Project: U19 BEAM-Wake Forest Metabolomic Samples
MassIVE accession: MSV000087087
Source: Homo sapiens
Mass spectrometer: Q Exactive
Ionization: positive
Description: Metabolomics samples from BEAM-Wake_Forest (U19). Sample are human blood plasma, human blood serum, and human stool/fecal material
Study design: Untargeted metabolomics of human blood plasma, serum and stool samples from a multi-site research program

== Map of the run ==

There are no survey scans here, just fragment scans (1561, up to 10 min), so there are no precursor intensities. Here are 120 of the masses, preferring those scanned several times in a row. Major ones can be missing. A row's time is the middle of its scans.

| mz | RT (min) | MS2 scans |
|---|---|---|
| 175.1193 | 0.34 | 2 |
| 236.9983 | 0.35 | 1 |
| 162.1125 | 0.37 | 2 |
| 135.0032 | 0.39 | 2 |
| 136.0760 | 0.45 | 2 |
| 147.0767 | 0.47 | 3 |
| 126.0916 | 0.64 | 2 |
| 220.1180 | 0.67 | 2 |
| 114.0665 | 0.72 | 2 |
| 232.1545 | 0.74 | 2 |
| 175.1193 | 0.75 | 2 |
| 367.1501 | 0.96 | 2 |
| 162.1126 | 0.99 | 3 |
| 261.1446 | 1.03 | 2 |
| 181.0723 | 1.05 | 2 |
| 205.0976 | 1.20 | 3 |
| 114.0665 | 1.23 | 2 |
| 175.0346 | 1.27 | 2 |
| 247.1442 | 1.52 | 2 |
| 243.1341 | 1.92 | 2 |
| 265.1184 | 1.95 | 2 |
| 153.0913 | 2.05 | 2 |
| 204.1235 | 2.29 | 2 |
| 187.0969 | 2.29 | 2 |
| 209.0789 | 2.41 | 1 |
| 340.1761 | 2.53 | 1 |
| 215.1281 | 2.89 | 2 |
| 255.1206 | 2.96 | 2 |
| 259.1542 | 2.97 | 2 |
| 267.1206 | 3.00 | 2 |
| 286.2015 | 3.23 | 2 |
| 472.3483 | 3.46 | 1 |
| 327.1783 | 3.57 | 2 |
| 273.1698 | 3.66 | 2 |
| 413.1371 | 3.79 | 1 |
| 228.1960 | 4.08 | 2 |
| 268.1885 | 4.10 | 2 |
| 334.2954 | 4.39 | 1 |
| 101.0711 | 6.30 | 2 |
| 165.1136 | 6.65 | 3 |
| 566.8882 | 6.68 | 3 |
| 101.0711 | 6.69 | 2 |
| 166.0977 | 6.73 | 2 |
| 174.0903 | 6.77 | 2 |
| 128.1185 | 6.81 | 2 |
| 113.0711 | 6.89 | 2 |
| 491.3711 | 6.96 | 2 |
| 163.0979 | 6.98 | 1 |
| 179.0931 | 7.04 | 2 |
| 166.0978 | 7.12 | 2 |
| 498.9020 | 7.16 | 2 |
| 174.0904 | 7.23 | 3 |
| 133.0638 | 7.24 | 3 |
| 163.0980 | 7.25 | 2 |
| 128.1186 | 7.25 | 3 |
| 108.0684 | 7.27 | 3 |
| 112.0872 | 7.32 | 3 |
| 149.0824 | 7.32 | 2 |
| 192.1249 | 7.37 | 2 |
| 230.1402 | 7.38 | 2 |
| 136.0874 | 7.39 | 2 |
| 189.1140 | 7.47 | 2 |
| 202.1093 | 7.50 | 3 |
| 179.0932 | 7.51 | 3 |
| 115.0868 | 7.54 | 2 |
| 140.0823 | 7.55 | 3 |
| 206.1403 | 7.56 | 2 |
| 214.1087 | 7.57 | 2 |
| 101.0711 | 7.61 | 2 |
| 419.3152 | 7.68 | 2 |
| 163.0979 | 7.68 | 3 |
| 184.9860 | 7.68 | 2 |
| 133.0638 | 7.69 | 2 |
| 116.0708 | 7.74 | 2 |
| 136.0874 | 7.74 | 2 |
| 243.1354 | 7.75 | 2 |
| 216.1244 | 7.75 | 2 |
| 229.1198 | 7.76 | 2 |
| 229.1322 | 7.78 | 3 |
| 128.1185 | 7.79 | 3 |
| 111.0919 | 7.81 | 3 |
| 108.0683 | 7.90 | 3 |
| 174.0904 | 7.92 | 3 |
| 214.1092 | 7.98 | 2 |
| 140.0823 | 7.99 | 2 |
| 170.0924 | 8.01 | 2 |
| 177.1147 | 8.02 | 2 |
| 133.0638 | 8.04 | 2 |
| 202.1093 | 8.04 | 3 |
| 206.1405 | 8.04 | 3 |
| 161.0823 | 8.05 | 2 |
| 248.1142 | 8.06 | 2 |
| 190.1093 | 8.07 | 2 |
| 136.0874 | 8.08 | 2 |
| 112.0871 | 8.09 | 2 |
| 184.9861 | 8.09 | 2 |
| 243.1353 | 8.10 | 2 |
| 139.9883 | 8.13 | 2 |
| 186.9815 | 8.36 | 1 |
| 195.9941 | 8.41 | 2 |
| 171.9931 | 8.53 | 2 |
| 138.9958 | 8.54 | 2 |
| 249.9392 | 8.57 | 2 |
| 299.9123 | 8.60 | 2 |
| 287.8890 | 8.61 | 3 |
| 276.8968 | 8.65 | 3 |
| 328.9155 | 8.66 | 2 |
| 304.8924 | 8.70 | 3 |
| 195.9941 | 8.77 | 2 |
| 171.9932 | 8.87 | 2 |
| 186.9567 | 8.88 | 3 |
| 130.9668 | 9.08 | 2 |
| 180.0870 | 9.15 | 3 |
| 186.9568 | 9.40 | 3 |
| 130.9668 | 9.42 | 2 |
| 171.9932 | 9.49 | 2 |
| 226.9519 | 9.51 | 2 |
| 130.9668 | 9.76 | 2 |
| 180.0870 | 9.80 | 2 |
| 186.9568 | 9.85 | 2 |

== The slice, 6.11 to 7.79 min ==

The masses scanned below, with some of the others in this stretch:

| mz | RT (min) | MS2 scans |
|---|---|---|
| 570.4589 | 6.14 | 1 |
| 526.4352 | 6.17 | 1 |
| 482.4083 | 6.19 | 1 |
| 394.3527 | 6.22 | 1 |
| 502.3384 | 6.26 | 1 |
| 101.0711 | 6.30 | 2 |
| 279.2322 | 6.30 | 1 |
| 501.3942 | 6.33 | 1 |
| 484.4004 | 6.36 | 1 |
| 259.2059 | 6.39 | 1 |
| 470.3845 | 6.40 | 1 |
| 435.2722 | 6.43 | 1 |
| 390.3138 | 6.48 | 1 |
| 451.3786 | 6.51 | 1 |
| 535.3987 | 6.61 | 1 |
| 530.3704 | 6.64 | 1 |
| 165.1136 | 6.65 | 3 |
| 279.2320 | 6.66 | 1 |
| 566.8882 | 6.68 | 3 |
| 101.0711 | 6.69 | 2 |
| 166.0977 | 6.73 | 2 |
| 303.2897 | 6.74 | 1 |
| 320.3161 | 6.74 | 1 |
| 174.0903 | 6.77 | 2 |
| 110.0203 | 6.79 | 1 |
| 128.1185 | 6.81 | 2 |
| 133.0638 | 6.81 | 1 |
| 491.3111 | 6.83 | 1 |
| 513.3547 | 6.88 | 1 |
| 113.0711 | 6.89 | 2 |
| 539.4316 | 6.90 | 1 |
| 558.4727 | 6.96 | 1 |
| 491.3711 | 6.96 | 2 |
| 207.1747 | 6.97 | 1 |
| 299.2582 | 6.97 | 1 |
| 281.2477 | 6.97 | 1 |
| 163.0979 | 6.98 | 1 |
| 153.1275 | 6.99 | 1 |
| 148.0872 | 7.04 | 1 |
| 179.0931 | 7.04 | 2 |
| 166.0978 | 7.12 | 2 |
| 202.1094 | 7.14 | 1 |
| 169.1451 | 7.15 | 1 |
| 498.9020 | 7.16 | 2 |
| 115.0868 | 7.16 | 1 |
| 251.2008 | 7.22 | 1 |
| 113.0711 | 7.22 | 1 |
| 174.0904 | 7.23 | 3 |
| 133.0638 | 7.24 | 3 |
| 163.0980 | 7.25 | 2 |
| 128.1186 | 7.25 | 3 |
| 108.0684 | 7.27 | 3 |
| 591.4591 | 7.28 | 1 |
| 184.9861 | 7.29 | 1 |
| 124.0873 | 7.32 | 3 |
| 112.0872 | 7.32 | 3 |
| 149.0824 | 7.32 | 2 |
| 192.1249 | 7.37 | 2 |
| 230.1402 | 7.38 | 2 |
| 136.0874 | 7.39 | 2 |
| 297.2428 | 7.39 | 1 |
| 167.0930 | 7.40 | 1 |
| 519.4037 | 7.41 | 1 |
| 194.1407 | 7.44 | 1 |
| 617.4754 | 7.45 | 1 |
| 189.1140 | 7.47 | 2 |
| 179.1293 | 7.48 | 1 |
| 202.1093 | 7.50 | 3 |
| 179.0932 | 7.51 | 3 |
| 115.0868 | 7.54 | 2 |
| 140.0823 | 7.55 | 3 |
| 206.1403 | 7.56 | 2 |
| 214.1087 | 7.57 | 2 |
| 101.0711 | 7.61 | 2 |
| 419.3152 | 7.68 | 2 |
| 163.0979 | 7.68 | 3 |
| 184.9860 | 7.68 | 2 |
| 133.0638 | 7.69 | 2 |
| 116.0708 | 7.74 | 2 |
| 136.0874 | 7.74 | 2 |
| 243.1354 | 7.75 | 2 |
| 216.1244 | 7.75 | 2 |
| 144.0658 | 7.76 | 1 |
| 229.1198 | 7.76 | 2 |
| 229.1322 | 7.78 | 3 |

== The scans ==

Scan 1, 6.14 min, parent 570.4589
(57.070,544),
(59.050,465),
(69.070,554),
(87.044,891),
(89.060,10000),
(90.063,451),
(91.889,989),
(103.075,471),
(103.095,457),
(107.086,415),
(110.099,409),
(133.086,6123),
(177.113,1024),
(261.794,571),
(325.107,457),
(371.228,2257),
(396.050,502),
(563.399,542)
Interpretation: Ion C29H64NO9+, likely [M+NH4]+ of C29H60O9; structure open. Estimated probability 0.93.
Possible structures for C29H60O9 [M+NH4]+ (probability):
- CCCCCCCCCCCC(C)OCCOCCOCCOCCOCCOCCOCCOCCO 0.26
- CCCCCCCCCCCCCOCCOCCOCCOCCOCCOCCOCCOCCO 0.14
- CCCCCCCCCCC(CC)OCCOCCOCCOCCOCCOCCOCCOCCO (in silico) 0.04
- CCCCCCC(CCCCCC)OCCOCCOCCOCCOCCOCCOCCOCCO (in silico) 0.03
- none of these 0.53
Annotated peaks:
- 57.070 = C4H9+
- 59.050 = C3H7O+
- 69.070 = C5H9+
- 87.044 = C4H7O2+
- 89.060 = C4H9O2+
- 103.075 = C5H11O2+
- 107.086 = C8H11+
- 133.086 = C6H13O3+
- 177.113 = C8H17O4+
- 371.228 = C16H35O9+

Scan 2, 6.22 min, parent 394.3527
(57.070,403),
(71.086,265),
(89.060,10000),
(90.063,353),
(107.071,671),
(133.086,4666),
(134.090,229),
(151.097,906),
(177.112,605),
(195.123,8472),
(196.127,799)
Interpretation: Ion C21H48NO5+, likely [M+NH4]+ of C21H44O5; structure open. Estimated probability 0.98. Likely class: Organooxygen compounds.
Possible structures for C21H44O5 [M+NH4]+ (probability):
- 2-[2-[2-(2-tridecoxyethoxy)ethoxy]ethoxy]ethanol, CCCCCCCCCCCCCOCCOCCOCCOCCO 0.13
- 2-[2-[2-(2-tridecan-7-yloxyethoxy)ethoxy]ethoxy]ethanol, CCCCCCC(CCCCCC)OCCOCCOCCOCCO 0.06
- CCCCCCCCCCCC(C)OCCOCCOCCOCCO (in silico) 0.04
- none of these 0.77
Annotated peaks:
- 57.070 = C4H9+
- 107.071 = C4H11O3+
- 151.097 = C6H15O4+
- 195.123 = C8H19O5+

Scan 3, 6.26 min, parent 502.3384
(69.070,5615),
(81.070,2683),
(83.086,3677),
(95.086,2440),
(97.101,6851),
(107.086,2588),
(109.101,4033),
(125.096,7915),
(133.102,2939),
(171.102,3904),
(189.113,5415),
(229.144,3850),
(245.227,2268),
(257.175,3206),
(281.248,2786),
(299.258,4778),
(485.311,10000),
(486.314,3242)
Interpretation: Ion C26H48NO8+, likely [M+NH4]+ of C26H44O8; structure open. Estimated probability 0.89.
Annotated peaks:
- 69.070 = C5H9+
- 81.070 = C6H9+
- 83.086 = C6H11+
- 95.086 = C7H11+
- 97.101 = C7H13+
- 107.086 = C8H11+
- 109.101 = C8H13+
- 125.096 = C8H13O+
- 133.102 = C10H13+
- 171.102 = C9H15O3+
- 189.113 = C9H17O4+
- 229.144 = C12H21O4+
- 245.227 = C18H29+
- 257.175 = C14H25O4+
- 281.248 = C18H33O2+
- 299.258 = C18H35O3+
- 485.311 = C26H45O8+ loss of NH3

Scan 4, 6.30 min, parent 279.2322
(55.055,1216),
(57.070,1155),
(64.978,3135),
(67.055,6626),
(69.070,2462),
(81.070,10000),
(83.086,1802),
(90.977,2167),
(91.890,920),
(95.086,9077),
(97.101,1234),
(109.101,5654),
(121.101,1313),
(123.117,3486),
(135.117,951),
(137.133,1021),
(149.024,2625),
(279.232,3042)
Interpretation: Composition C18H31O2+; not identified further. Estimated probability 1.00. Likely class: Fatty Acyls.
Annotated peaks:
- 55.055 = C4H7+
- 57.070 = C4H9+
- 67.055 = C5H7+
- 69.070 = C5H9+
- 81.070 = C6H9+
- 83.086 = C6H11+
- 95.086 = C7H11+
- 97.101 = C7H13+
- 109.101 = C8H13+
- 121.101 = C9H13+
- 123.117 = C9H15+
- 135.117 = C10H15+
- 137.133 = C10H17+
- 279.232 = C18H31O2+ (precursor)

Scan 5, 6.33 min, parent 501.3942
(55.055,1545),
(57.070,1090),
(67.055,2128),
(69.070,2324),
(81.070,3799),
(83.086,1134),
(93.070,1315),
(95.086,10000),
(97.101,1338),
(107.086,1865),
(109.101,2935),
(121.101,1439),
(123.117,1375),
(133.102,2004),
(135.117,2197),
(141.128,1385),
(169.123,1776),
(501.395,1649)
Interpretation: Composition C32H53O4+; not identified further. Estimated probability 0.97.
Annotated peaks:
- 55.055 = C4H7+
- 57.070 = C4H9+
- 67.055 = C5H7+
- 69.070 = C5H9+
- 81.070 = C6H9+
- 83.086 = C6H11+
- 93.070 = C7H9+
- 95.086 = C7H11+
- 97.101 = C7H13+
- 107.086 = C8H11+
- 109.101 = C8H13+
- 121.101 = C9H13+
- 123.117 = C9H15+
- 133.102 = C10H13+
- 135.117 = C10H15+
- 141.128 = C9H17O+
- 169.123 = C10H17O2+
- 501.395 = C32H53O4+ (precursor)

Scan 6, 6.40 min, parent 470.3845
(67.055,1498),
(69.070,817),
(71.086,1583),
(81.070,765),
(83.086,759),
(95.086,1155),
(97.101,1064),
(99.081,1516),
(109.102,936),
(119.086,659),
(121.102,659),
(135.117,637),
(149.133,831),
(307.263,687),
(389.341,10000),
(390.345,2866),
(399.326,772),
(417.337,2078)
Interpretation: Ion C27H52NO5+, likely [M+NH4]+ of C27H48O5; structure open. Estimated probability 0.93.
Annotated peaks:
- 67.055 = C5H7+
- 69.070 = C5H9+
- 71.086 = C5H11+
- 81.070 = C6H9+
- 83.086 = C6H11+
- 95.086 = C7H11+
- 97.101 = C7H13+
- 99.081 = C6H11O+
- 109.102 = C8H13+
- 119.086 = C9H11+
- 121.102 = C9H13+
- 135.117 = C10H15+
- 149.133 = C11H17+
- 307.263 = C20H35O2+
- 389.341 = C26H45O2+
- 399.326 = C27H43O2+
- 417.337 = C27H45O3+ loss of 2 H2O + NH3

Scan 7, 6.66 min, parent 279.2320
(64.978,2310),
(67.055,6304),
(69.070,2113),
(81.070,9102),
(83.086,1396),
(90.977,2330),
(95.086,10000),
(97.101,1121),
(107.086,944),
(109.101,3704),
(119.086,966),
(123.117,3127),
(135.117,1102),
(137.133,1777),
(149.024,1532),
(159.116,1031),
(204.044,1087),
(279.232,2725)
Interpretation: Composition C18H31O2+; not identified further. Estimated probability 1.00. Likely class: Fatty Acyls.
Annotated peaks:
- 67.055 = C5H7+
- 69.070 = C5H9+
- 81.070 = C6H9+
- 83.086 = C6H11+
- 95.086 = C7H11+
- 97.101 = C7H13+
- 107.086 = C8H11+
- 109.101 = C8H13+
- 119.086 = C9H11+
- 123.117 = C9H15+
- 135.117 = C10H15+
- 137.133 = C10H17+
- 279.232 = C18H31O2+ (precursor)

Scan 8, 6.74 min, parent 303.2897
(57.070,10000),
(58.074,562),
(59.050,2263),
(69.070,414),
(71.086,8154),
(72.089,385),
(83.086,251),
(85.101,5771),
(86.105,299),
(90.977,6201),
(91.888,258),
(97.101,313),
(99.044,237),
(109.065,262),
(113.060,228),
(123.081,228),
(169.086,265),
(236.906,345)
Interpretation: Tentatively 1-(1-dodecoxypropan-2-yloxy)propan-2-ol, CCCCCCCCCCCCOCC(C)OCC(C)O or a related isomer (C18H38O3, [M+H]+). Estimated probability 0.53.
Annotated peaks:
- 57.070 = C4H9+
- 59.050 = C3H7O+
- 69.070 = C5H9+
- 71.086 = C5H11+
- 85.101 = C6H13+

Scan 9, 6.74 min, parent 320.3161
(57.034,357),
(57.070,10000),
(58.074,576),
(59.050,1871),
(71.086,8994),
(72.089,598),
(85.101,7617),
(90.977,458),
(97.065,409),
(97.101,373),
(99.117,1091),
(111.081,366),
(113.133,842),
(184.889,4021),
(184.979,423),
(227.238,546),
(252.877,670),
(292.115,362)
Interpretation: Elutes with scan 8, and the two masses fit one molecule, C18H38O3, as [M+H]+ there and [M+NH4]+ here. That would make the ion C18H42NO3+.
Possible structures for C18H38O3 [M+NH4]+ (probability):
- 1-(1-dodecoxypropan-2-yloxy)propan-2-ol, CCCCCCCCCCCCOCC(C)OCC(C)O 0.24
- none of these 0.76
Annotated peaks:
- 57.070 = C4H9+
- 59.050 = C3H7O+
- 71.086 = C5H11+
- 85.101 = C6H13+
- 97.065 = C6H9O+
- 99.117 = C7H15+
- 113.133 = C8H17+
- 227.238 = C15H31O+

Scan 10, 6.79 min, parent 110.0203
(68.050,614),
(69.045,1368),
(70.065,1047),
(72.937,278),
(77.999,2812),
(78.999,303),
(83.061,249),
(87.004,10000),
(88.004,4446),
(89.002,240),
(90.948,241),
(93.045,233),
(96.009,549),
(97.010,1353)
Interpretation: No formula scored well. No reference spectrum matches.

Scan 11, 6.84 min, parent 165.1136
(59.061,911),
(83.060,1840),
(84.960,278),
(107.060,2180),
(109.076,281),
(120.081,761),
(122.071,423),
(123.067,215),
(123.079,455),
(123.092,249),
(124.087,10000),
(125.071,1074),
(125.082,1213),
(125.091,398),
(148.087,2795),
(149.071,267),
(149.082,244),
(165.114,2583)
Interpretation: Composition C8H13N4+; not identified further. Estimated probability 1.00.
Annotated peaks:
- 59.061 = C2H7N2+
- 83.060 = C4H7N2+ loss of C4H6N2
- 107.060 = C6H7N2+ loss of C2H6N2
- 122.071 = C6H8N3+ loss of C2H5N
- 124.087 = C6H10N3+ loss of C2H3N
- 125.082 = C5H9N4+ loss of C3H4
- 148.087 = C8H10N3+ loss of NH3
- 165.114 = C8H13N4+ (precursor)

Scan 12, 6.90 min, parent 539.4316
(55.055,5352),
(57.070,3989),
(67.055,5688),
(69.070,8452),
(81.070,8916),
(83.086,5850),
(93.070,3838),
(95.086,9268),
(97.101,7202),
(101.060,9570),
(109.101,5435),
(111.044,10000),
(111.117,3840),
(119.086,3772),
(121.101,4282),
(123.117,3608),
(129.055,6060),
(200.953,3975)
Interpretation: Tentative composition C32H59O6+. This ion alone may not settle the call. Estimated probability 0.65.
Annotated peaks:
- 55.055 = C4H7+
- 57.070 = C4H9+
- 67.055 = C5H7+
- 69.070 = C5H9+
- 81.070 = C6H9+
- 83.086 = C6H11+
- 93.070 = C7H9+
- 95.086 = C7H11+
- 97.101 = C7H13+
- 101.060 = C5H9O2+
- 109.101 = C8H13+
- 111.044 = C6H7O2+
- 111.117 = C8H15+
- 119.086 = C9H11+
- 121.101 = C9H13+
- 123.117 = C9H15+
- 129.055 = C6H9O3+

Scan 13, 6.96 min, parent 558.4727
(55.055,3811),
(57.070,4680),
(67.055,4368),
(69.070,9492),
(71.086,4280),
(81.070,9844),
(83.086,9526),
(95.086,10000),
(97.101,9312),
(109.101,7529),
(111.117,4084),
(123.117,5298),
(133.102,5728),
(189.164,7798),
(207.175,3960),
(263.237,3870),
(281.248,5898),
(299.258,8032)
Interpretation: Tentative composition C32H64NO6+. Estimated probability 0.50.
Annotated peaks:
- 55.055 = C4H7+
- 57.070 = C4H9+
- 67.055 = C5H7+
- 69.070 = C5H9+
- 71.086 = C5H11+
- 81.070 = C6H9+
- 83.086 = C6H11+
- 95.086 = C7H11+
- 97.101 = C7H13+
- 109.101 = C8H13+
- 111.117 = C8H15+
- 123.117 = C9H15+
- 133.102 = C10H13+
- 189.164 = C14H21+
- 207.175 = C14H23O+
- 263.237 = C18H31O+
- 281.248 = C18H33O2+
- 299.258 = C18H35O3+

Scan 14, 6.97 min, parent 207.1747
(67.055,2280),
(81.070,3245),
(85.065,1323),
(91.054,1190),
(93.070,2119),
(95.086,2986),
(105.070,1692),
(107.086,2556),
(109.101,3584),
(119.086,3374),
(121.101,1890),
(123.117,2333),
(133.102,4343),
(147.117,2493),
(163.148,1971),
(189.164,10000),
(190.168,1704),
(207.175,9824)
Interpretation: Composition C14H23O+; not identified further. Estimated probability 1.00.
Annotated peaks:
- 67.055 = C5H7+
- 81.070 = C6H9+
- 85.065 = C5H9O+
- 91.054 = C7H7+
- 93.070 = C7H9+
- 95.086 = C7H11+
- 105.070 = C8H9+
- 107.086 = C8H11+
- 109.101 = C8H13+ loss of C6H10O
- 119.086 = C9H11+ loss of C5H12O
- 121.101 = C9H13+ loss of C5H10O
- 123.117 = C9H15+ loss of C5H8O
- 133.102 = C10H13+ loss of C4H10O
- 147.117 = C11H15+ loss of C3H8O
- 163.148 = C12H19+ loss of C2H4O
- 189.164 = C14H21+ loss of H2O
- 207.175 = C14H23O+ (precursor)

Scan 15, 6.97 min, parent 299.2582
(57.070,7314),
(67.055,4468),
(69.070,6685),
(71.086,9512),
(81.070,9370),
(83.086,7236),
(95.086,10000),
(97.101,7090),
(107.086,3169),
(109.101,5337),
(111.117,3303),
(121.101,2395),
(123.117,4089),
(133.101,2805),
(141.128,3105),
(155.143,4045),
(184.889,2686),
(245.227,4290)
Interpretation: Composition C18H35O3+; not identified further. Estimated probability 1.00. Likely class: Fatty Acyls.
Annotated peaks:
- 57.070 = C4H9+
- 67.055 = C5H7+
- 69.070 = C5H9+
- 71.086 = C5H11+
- 81.070 = C6H9+
- 83.086 = C6H11+
- 95.086 = C7H11+
- 97.101 = C7H13+
- 107.086 = C8H11+
- 109.101 = C8H13+
- 111.117 = C8H15+
- 121.101 = C9H13+
- 123.117 = C9H15+
- 133.101 = C10H13+
- 141.128 = C9H17O+
- 155.143 = C10H19O+
- 245.227 = C18H29+ loss of 3 H2O

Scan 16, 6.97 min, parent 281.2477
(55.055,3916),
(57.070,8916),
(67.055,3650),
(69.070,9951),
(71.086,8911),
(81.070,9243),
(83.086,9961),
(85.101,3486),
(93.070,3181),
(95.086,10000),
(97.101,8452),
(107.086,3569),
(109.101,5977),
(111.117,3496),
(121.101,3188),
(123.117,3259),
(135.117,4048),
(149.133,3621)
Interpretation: Composition C18H33O2+; not identified further. Estimated probability 1.00. Likely class: Fatty Acyls.
Annotated peaks:
- 55.055 = C4H7+
- 57.070 = C4H9+
- 67.055 = C5H7+
- 69.070 = C5H9+
- 71.086 = C5H11+
- 81.070 = C6H9+
- 83.086 = C6H11+
- 85.101 = C6H13+
- 93.070 = C7H9+
- 95.086 = C7H11+
- 97.101 = C7H13+
- 107.086 = C8H11+
- 109.101 = C8H13+
- 111.117 = C8H15+
- 121.101 = C9H13+
- 123.117 = C9H15+
- 135.117 = C10H15+
- 149.133 = C11H17+

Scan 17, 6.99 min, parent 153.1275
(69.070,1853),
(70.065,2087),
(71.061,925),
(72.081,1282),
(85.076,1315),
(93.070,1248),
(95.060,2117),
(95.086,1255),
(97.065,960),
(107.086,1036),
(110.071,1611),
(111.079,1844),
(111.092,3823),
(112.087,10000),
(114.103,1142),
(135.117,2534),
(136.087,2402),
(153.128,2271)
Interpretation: Neutral losses: H2O to 135.117, C2H6O to 107.086. By mass alone: 135.117 C10H15+, 114.103 C5H12N3+, 112.087 C5H10N3+, 111.092 C6H11N2+, 110.071 C5H8N3+, 107.086 C8H11+, 97.065 C6H9O+, 95.086 C7H11+, 95.060 C5H7N2+, 93.070 C7H9+, 85.076 C4H9N2+, 69.070 C5H9+. No formula scored well. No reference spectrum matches.

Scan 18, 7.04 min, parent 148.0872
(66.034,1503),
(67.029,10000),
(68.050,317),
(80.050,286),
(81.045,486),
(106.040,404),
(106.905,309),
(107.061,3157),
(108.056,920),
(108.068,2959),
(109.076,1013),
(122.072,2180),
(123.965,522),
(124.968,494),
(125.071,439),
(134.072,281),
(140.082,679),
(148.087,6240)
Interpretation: Composition C8H10N3+; not identified further. Estimated probability 1.00.
Annotated peaks:
- 66.034 = C4H4N+ loss of C4H6N2
- 67.029 = C3H3N2+ loss of C5H7N
- 81.045 = C4H5N2+ loss of C4H5N
- 106.040 = C5H4N3+ loss of C3H6
- 107.061 = C6H7N2+ loss of C2H3N
- 108.056 = C5H6N3+ loss of C3H4
- 108.068 = C6H8N2+•
- 109.076 = C6H9N2+ loss of C2HN
- 122.072 = C6H8N3+ loss of C2H2
- 148.087 = C8H10N3+ (precursor)

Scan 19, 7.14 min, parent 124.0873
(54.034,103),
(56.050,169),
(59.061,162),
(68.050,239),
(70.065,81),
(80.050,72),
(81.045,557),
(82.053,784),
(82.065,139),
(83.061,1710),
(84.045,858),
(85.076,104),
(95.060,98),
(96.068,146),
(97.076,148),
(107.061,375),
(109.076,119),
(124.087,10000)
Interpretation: Composition C6H10N3+; not identified further. Estimated probability 1.00.
Annotated peaks:
- 54.034 = C3H4N+ loss of C3H6N2
- 56.050 = C3H6N+ loss of C3H4N2
- 59.061 = C2H7N2+ loss of C4H3N
- 68.050 = C4H6N+ loss of C2H4N2
- 70.065 = C4H8N+ loss of C2H2N2
- 80.050 = C5H6N+ loss of CH4N2
- 81.045 = C4H5N2+ loss of C2H5N
- 82.065 = C5H8N+ loss of CH2N2
- 83.061 = C4H7N2+ loss of C2H3N
- 85.076 = C4H9N2+ loss of C2HN
- 95.060 = C5H7N2+ loss of CH3N
- 97.076 = C5H9N2+ loss of HCN
- 107.061 = C6H7N2+ loss of NH3
- 124.087 = C6H10N3+ (precursor)

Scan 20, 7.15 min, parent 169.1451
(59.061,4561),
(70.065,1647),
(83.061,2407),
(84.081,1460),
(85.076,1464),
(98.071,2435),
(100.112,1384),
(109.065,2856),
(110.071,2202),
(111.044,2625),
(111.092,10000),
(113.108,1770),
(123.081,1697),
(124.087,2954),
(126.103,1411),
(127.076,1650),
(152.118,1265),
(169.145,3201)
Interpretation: Ion C8H17N4+, likely [M+H]+ of C8H16N4; structure open. Estimated probability 0.81.
Annotated peaks:
- 59.061 = C2H7N2+
- 70.065 = C4H8N+ loss of C4H9N3
- 83.061 = C4H7N2+ loss of C4H10N2
- 84.081 = C5H10N+ loss of C3H7N3
- 85.076 = C4H9N2+ loss of C4H8N2
- 98.071 = C4H8N3+ loss of C4H9N
- 100.112 = C6H14N+ loss of C2H3N3
- 110.071 = C5H8N3+ loss of C3H9N
- 111.092 = C6H11N2+ loss of C2H6N2
- 113.108 = C6H13N2+ loss of C2H4N2
- 124.087 = C6H10N3+ loss of C2H7N
- 126.103 = C6H12N3+ loss of C2H5N
- 152.118 = C8H14N3+ loss of NH3
- 169.145 = C8H17N4+ (precursor)

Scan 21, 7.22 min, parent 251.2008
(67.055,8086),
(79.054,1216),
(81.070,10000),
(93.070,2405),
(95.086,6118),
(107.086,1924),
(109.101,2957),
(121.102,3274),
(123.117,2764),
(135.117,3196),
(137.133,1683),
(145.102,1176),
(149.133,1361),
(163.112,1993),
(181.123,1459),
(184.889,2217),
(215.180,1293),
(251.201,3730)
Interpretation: Composition C16H27O2+; not identified further. Estimated probability 1.00. Likely class: Fatty Acyls.
Annotated peaks:
- 67.055 = C5H7+
- 79.054 = C6H7+
- 81.070 = C6H9+
- 93.070 = C7H9+
- 95.086 = C7H11+
- 107.086 = C8H11+
- 109.101 = C8H13+
- 121.102 = C9H13+
- 123.117 = C9H15+
- 135.117 = C10H15+
- 137.133 = C10H17+
- 149.133 = C11H17+
- 163.112 = C11H15O+ loss of C5H12O
- 181.123 = C11H17O2+ loss of C5H10
- 215.180 = C16H23+ loss of 2 H2O
- 251.201 = C16H27O2+ (precursor)

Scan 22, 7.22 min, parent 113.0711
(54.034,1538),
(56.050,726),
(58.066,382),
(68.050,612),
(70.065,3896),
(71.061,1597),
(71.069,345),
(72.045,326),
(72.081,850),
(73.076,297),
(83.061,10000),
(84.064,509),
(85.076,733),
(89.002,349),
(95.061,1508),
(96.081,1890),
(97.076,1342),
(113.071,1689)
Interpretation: Composition C5H9N2O+; not identified further. Estimated probability 1.00.
Annotated peaks:
- 54.034 = C3H4N+ loss of C2H5NO
- 56.050 = C3H6N+ loss of C2H3NO
- 68.050 = C4H6N+ loss of CH3NO
- 70.065 = C4H8N+ loss of HNCO
- 71.061 = C3H7N2+ loss of C2H2O
- 83.061 = C4H7N2+ loss of CH2O
- 85.076 = C4H9N2+ loss of CO
- 95.061 = C5H7N2+ loss of H2O
- 113.071 = C5H9N2O+ (precursor)

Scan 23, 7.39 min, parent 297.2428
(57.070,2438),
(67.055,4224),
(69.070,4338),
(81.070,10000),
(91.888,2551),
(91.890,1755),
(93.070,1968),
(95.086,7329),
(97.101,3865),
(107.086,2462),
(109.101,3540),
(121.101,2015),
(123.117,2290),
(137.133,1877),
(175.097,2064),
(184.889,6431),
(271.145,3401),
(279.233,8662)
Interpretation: Composition C18H33O3+; not identified further. Estimated probability 1.00.
Annotated peaks:
- 57.070 = C4H9+
- 67.055 = C5H7+
- 69.070 = C5H9+
- 81.070 = C6H9+
- 93.070 = C7H9+
- 95.086 = C7H11+
- 97.101 = C7H13+
- 107.086 = C8H11+
- 109.101 = C8H13+
- 121.101 = C9H13+
- 123.117 = C9H15+
- 137.133 = C10H17+
- 279.233 = C18H31O2+ loss of H2O

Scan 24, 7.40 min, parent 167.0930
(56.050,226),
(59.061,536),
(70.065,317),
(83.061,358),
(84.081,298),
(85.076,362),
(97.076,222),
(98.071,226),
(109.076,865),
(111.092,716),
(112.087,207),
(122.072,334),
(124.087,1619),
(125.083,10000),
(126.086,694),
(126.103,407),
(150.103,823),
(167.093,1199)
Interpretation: Ion C7H11N4O+, likely [M+H]+ of C7H10N4O; structure open. Estimated probability 0.94.
Possible structures for C7H10N4O [M+H]+ (probability):
- CC(=O)Nc1nc(C)nc(C)n1 (in silico) 0.06
- CC(=O)Nc1nnc(C)c(C)n1 (in silico) 0.05
- N-[6-(methylamino)pyrimidin-4-yl]acetamide, CNc1cc(NC(C)=O)ncn1 0.04
- none of these 0.85
Annotated peaks:
- 59.061 = C2H7N2+
- 109.076 = C6H9N2+ loss of CH2N2O
- 111.092 = C6H11N2+ loss of CN2O
- 124.087 = C6H10N3+ loss of HNCO
- 125.083 = C5H9N4+ loss of C2H2O
- 167.093 = C7H11N4O+ (precursor)

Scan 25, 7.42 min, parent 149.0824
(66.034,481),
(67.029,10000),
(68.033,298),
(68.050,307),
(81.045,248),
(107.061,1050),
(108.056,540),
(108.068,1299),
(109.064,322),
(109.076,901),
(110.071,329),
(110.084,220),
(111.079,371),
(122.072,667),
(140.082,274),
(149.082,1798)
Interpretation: Composition C7H9N4+; not identified further. Estimated probability 1.00.
Annotated peaks:
- 66.034 = C4H4N+ loss of C3H5N3
- 67.029 = C3H3N2+ loss of C4H6N2
- 107.061 = C6H7N2+ loss of CH2N2
- 108.056 = C5H6N3+ loss of C2H3N
- 108.068 = C6H8N2+•
- 109.076 = C6H9N2+ loss of CN2
- 122.072 = C6H8N3+ loss of HCN
- 149.082 = C7H9N4+ (precursor)

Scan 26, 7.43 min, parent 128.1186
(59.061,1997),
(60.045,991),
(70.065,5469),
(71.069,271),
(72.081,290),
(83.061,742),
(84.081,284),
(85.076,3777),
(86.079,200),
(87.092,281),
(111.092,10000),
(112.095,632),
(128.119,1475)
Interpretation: Composition C6H14N3+; not identified further. Estimated probability 1.00.
Possible structures for C6H13N3 [M+H]+ (probability):
- 2-(2-methyl-4,5-dihydroimidazol-1-yl)ethanamine, CC1=NCCN1CCN 0.10
- none of these 0.90
Annotated peaks:
- 59.061 = C2H7N2+ loss of C4H7N
- 70.065 = C4H8N+ loss of C2H6N2
- 83.061 = C4H7N2+ loss of C2H7N
- 85.076 = C4H9N2+ loss of C2H5N
- 111.092 = C6H11N2+ loss of NH3
- 128.119 = C6H14N3+ (precursor)

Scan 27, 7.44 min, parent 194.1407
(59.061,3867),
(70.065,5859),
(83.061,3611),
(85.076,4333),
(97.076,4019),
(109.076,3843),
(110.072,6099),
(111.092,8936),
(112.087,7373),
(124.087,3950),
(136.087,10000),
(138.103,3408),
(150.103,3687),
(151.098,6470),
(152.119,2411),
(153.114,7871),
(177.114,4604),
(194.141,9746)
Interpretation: Composition C9H16N5+; not identified further. Estimated probability 0.99.
Annotated peaks:
- 59.061 = C2H7N2+
- 70.065 = C4H8N+
- 83.061 = C4H7N2+
- 85.076 = C4H9N2+
- 97.076 = C5H9N2+ loss of C4H7N3
- 109.076 = C6H9N2+ loss of C3H7N3
- 110.072 = C5H8N3+ loss of C4H8N2
- 111.092 = C6H11N2+ loss of C3H5N3
- 112.087 = C5H10N3+ loss of C4H6N2
- 124.087 = C6H10N3+ loss of C3H6N2
- 136.087 = C7H10N3+ loss of C2H6N2
- 138.103 = C7H12N3+ loss of C2H4N2
- 150.103 = C8H12N3+ loss of CH4N2
- 151.098 = C7H11N4+ loss of C2H5N
- 152.119 = C8H14N3+ loss of CH2N2
- 153.114 = C7H13N4+ loss of C2H3N
- 194.141 = C9H16N5+ (precursor)

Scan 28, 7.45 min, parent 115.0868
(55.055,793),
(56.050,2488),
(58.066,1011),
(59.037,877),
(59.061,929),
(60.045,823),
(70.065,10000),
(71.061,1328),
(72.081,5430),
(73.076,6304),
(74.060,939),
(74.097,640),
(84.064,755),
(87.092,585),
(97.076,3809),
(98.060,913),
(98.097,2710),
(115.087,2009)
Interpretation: Ion C5H11N2O+, likely [M+H]+ of C5H10N2O; structure open. Estimated probability 0.91.
Annotated peaks:
- 55.055 = C4H7+ loss of CH4N2O
- 56.050 = C3H6N+ loss of C2H5NO
- 58.066 = C3H8N+ loss of C2H3NO
- 59.061 = C2H7N2+ loss of C3H4O
- 60.045 = C2H6NO+ loss of C3H5N
- 70.065 = C4H8N+ loss of CH3NO
- 71.061 = C3H7N2+ loss of C2H4O
- 72.081 = C4H10N+ loss of HNCO
- 73.076 = C3H9N2+ loss of C2H2O
- 74.060 = C3H8NO+ loss of C2H3N
- 87.092 = C4H11N2+ loss of CO
- 97.076 = C5H9N2+ loss of H2O
- 98.060 = C5H8NO+ loss of NH3
- 115.087 = C5H11N2O+ (precursor)

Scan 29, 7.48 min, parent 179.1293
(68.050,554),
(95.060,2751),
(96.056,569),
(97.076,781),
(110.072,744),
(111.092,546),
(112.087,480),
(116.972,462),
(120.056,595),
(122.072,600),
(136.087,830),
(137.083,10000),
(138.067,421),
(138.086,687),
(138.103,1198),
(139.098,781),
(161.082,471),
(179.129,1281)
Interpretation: Composition C9H15N4+; not identified further. Estimated probability 1.00.
Annotated peaks:
- 68.050 = C4H6N+
- 95.060 = C5H7N2+ loss of C4H8N2
- 96.056 = C4H6N3+ loss of C5H9N
- 97.076 = C5H9N2+ loss of C4H6N2
- 110.072 = C5H8N3+ loss of C4H7N
- 111.092 = C6H11N2+ loss of C3H4N2
- 112.087 = C5H10N3+ loss of C4H5N
- 120.056 = C6H6N3+ loss of C3H9N
- 122.072 = C6H8N3+ loss of C3H7N
- 136.087 = C7H10N3+ loss of C2H5N
- 137.083 = C6H9N4+ loss of C3H6
- 138.103 = C7H12N3+ loss of C2H3N
- 139.098 = C6H11N4+ loss of C3H4
- 179.129 = C9H15N4+ (precursor)

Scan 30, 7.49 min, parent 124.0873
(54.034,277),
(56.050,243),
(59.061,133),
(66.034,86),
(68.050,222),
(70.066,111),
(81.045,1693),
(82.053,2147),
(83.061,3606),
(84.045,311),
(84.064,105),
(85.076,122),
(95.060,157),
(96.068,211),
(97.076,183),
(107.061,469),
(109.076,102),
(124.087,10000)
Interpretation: Composition C6H10N3+; not identified further. Estimated probability 1.00.
Annotated peaks:
- 54.034 = C3H4N+ loss of C3H6N2
- 56.050 = C3H6N+ loss of C3H4N2
- 68.050 = C4H6N+ loss of C2H4N2
- 81.045 = C4H5N2+ loss of C2H5N
- 83.061 = C4H7N2+ loss of C2H3N
- 95.060 = C5H7N2+ loss of CH3N
- 97.076 = C5H9N2+ loss of HCN
- 107.061 = C6H7N2+ loss of NH3
- 124.087 = C6H10N3+ (precursor)

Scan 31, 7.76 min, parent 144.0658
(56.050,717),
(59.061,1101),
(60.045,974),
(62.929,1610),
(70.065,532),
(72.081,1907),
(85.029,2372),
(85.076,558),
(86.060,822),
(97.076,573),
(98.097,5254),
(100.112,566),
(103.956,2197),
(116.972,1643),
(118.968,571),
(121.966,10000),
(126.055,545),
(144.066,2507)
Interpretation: Tentative composition C6H10NO3+. Possibly formed in the source. Much of the strong signal is not assigned to this ion.

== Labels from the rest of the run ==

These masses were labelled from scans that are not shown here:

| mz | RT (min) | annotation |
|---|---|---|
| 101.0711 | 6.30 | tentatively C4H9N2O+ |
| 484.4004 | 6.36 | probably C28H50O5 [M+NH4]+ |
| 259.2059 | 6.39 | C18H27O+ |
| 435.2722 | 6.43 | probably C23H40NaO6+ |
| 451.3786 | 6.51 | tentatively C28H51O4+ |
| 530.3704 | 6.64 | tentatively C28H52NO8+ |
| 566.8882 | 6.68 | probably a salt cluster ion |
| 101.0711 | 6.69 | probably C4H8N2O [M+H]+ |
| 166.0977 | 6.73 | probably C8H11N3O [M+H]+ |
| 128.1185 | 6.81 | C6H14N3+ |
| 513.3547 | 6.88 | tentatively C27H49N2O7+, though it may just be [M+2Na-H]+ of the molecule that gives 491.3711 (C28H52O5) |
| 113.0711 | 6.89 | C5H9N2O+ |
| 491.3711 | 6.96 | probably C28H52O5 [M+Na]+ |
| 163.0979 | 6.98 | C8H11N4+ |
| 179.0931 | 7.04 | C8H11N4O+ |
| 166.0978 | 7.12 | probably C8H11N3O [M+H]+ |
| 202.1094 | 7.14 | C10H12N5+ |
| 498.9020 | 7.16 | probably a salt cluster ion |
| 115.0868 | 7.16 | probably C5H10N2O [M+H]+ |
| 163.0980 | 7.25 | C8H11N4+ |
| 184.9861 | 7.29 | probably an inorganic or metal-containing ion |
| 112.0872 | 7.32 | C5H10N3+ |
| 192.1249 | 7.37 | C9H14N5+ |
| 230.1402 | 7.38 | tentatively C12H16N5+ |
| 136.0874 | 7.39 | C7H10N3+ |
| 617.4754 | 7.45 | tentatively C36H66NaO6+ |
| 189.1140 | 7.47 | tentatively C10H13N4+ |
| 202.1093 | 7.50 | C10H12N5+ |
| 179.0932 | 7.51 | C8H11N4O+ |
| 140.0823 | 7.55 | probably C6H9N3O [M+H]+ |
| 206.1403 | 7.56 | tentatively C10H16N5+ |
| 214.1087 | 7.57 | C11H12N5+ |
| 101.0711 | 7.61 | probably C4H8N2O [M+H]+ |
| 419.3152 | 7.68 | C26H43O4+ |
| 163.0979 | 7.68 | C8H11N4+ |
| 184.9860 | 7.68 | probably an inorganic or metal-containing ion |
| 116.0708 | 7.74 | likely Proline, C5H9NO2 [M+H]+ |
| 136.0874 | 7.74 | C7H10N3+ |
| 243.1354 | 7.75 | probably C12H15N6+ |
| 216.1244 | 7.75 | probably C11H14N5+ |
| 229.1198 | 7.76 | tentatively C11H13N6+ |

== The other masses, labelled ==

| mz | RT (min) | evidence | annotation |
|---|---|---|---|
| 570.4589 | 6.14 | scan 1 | probably C29H60O9 [M+NH4]+ |
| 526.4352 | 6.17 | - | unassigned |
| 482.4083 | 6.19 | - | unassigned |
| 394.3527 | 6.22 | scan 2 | probably C21H44O5 [M+NH4]+ |
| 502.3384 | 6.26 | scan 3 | probably C26H44O8 [M+NH4]+ |
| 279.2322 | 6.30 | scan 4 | C18H31O2+ |
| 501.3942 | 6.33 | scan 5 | C32H53O4+ |
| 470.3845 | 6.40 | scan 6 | probably C27H48O5 [M+NH4]+ |
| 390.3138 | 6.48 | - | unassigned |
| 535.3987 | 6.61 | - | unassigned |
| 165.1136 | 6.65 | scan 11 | C8H13N4+ |
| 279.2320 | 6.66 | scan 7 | C18H31O2+ |
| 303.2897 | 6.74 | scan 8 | tentatively 1-(1-dodecoxypropan-2-yloxy)propan-2-ol or an isomer, C18H38O3 [M+H]+, usually a lab contaminant |
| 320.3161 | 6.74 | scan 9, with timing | probably [M+NH4]+ of the molecule that gives 303.2897 (tentatively 1-(1-dodecoxypropan-2-yloxy)propan-2-ol or an isomer), usually a lab contaminant |
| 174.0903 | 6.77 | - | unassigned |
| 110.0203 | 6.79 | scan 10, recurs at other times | unassigned (perhaps background, or a peak's tail) |
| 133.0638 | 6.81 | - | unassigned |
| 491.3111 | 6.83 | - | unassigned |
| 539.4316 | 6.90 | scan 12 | tentatively C32H59O6+ |
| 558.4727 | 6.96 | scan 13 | tentatively C32H64NO6+ |
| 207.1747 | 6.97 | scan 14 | C14H23O+ |
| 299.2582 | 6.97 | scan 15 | C18H35O3+ |
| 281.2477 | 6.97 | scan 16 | C18H33O2+ |
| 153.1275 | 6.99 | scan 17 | unassigned |
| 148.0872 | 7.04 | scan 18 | C8H10N3+ |
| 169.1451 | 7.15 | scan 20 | probably C8H16N4 [M+H]+ |
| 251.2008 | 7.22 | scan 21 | C16H27O2+ |
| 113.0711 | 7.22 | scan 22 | C5H9N2O+ |
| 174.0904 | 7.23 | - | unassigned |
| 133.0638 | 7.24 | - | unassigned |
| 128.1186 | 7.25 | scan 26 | C6H14N3+ |
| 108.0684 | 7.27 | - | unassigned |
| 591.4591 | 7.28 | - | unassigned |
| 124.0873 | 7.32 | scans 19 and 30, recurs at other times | C6H10N3+ (perhaps background, or a peak's tail) |
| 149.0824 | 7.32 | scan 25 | C7H9N4+ |
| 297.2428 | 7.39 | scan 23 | C18H33O3+ |
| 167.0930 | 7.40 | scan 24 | probably C7H10N4O [M+H]+ |
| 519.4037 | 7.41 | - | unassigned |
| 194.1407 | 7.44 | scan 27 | C9H16N5+ |
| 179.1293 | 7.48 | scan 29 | C9H15N4+ |
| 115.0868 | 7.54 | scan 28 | probably C5H10N2O [M+H]+ |
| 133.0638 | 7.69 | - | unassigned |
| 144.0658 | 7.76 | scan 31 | tentatively C6H10NO3+ (the spectrum may be mixed) |
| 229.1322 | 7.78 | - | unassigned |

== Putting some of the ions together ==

- At 6.74 min, 2 masses probably come from one molecule, tentatively 1-(1-dodecoxypropan-2-yloxy)propan-2-ol or an isomer (C18H38O3), usually a lab contaminant: 303.2897 [M+H]+ and 320.3161 [M+NH4]+.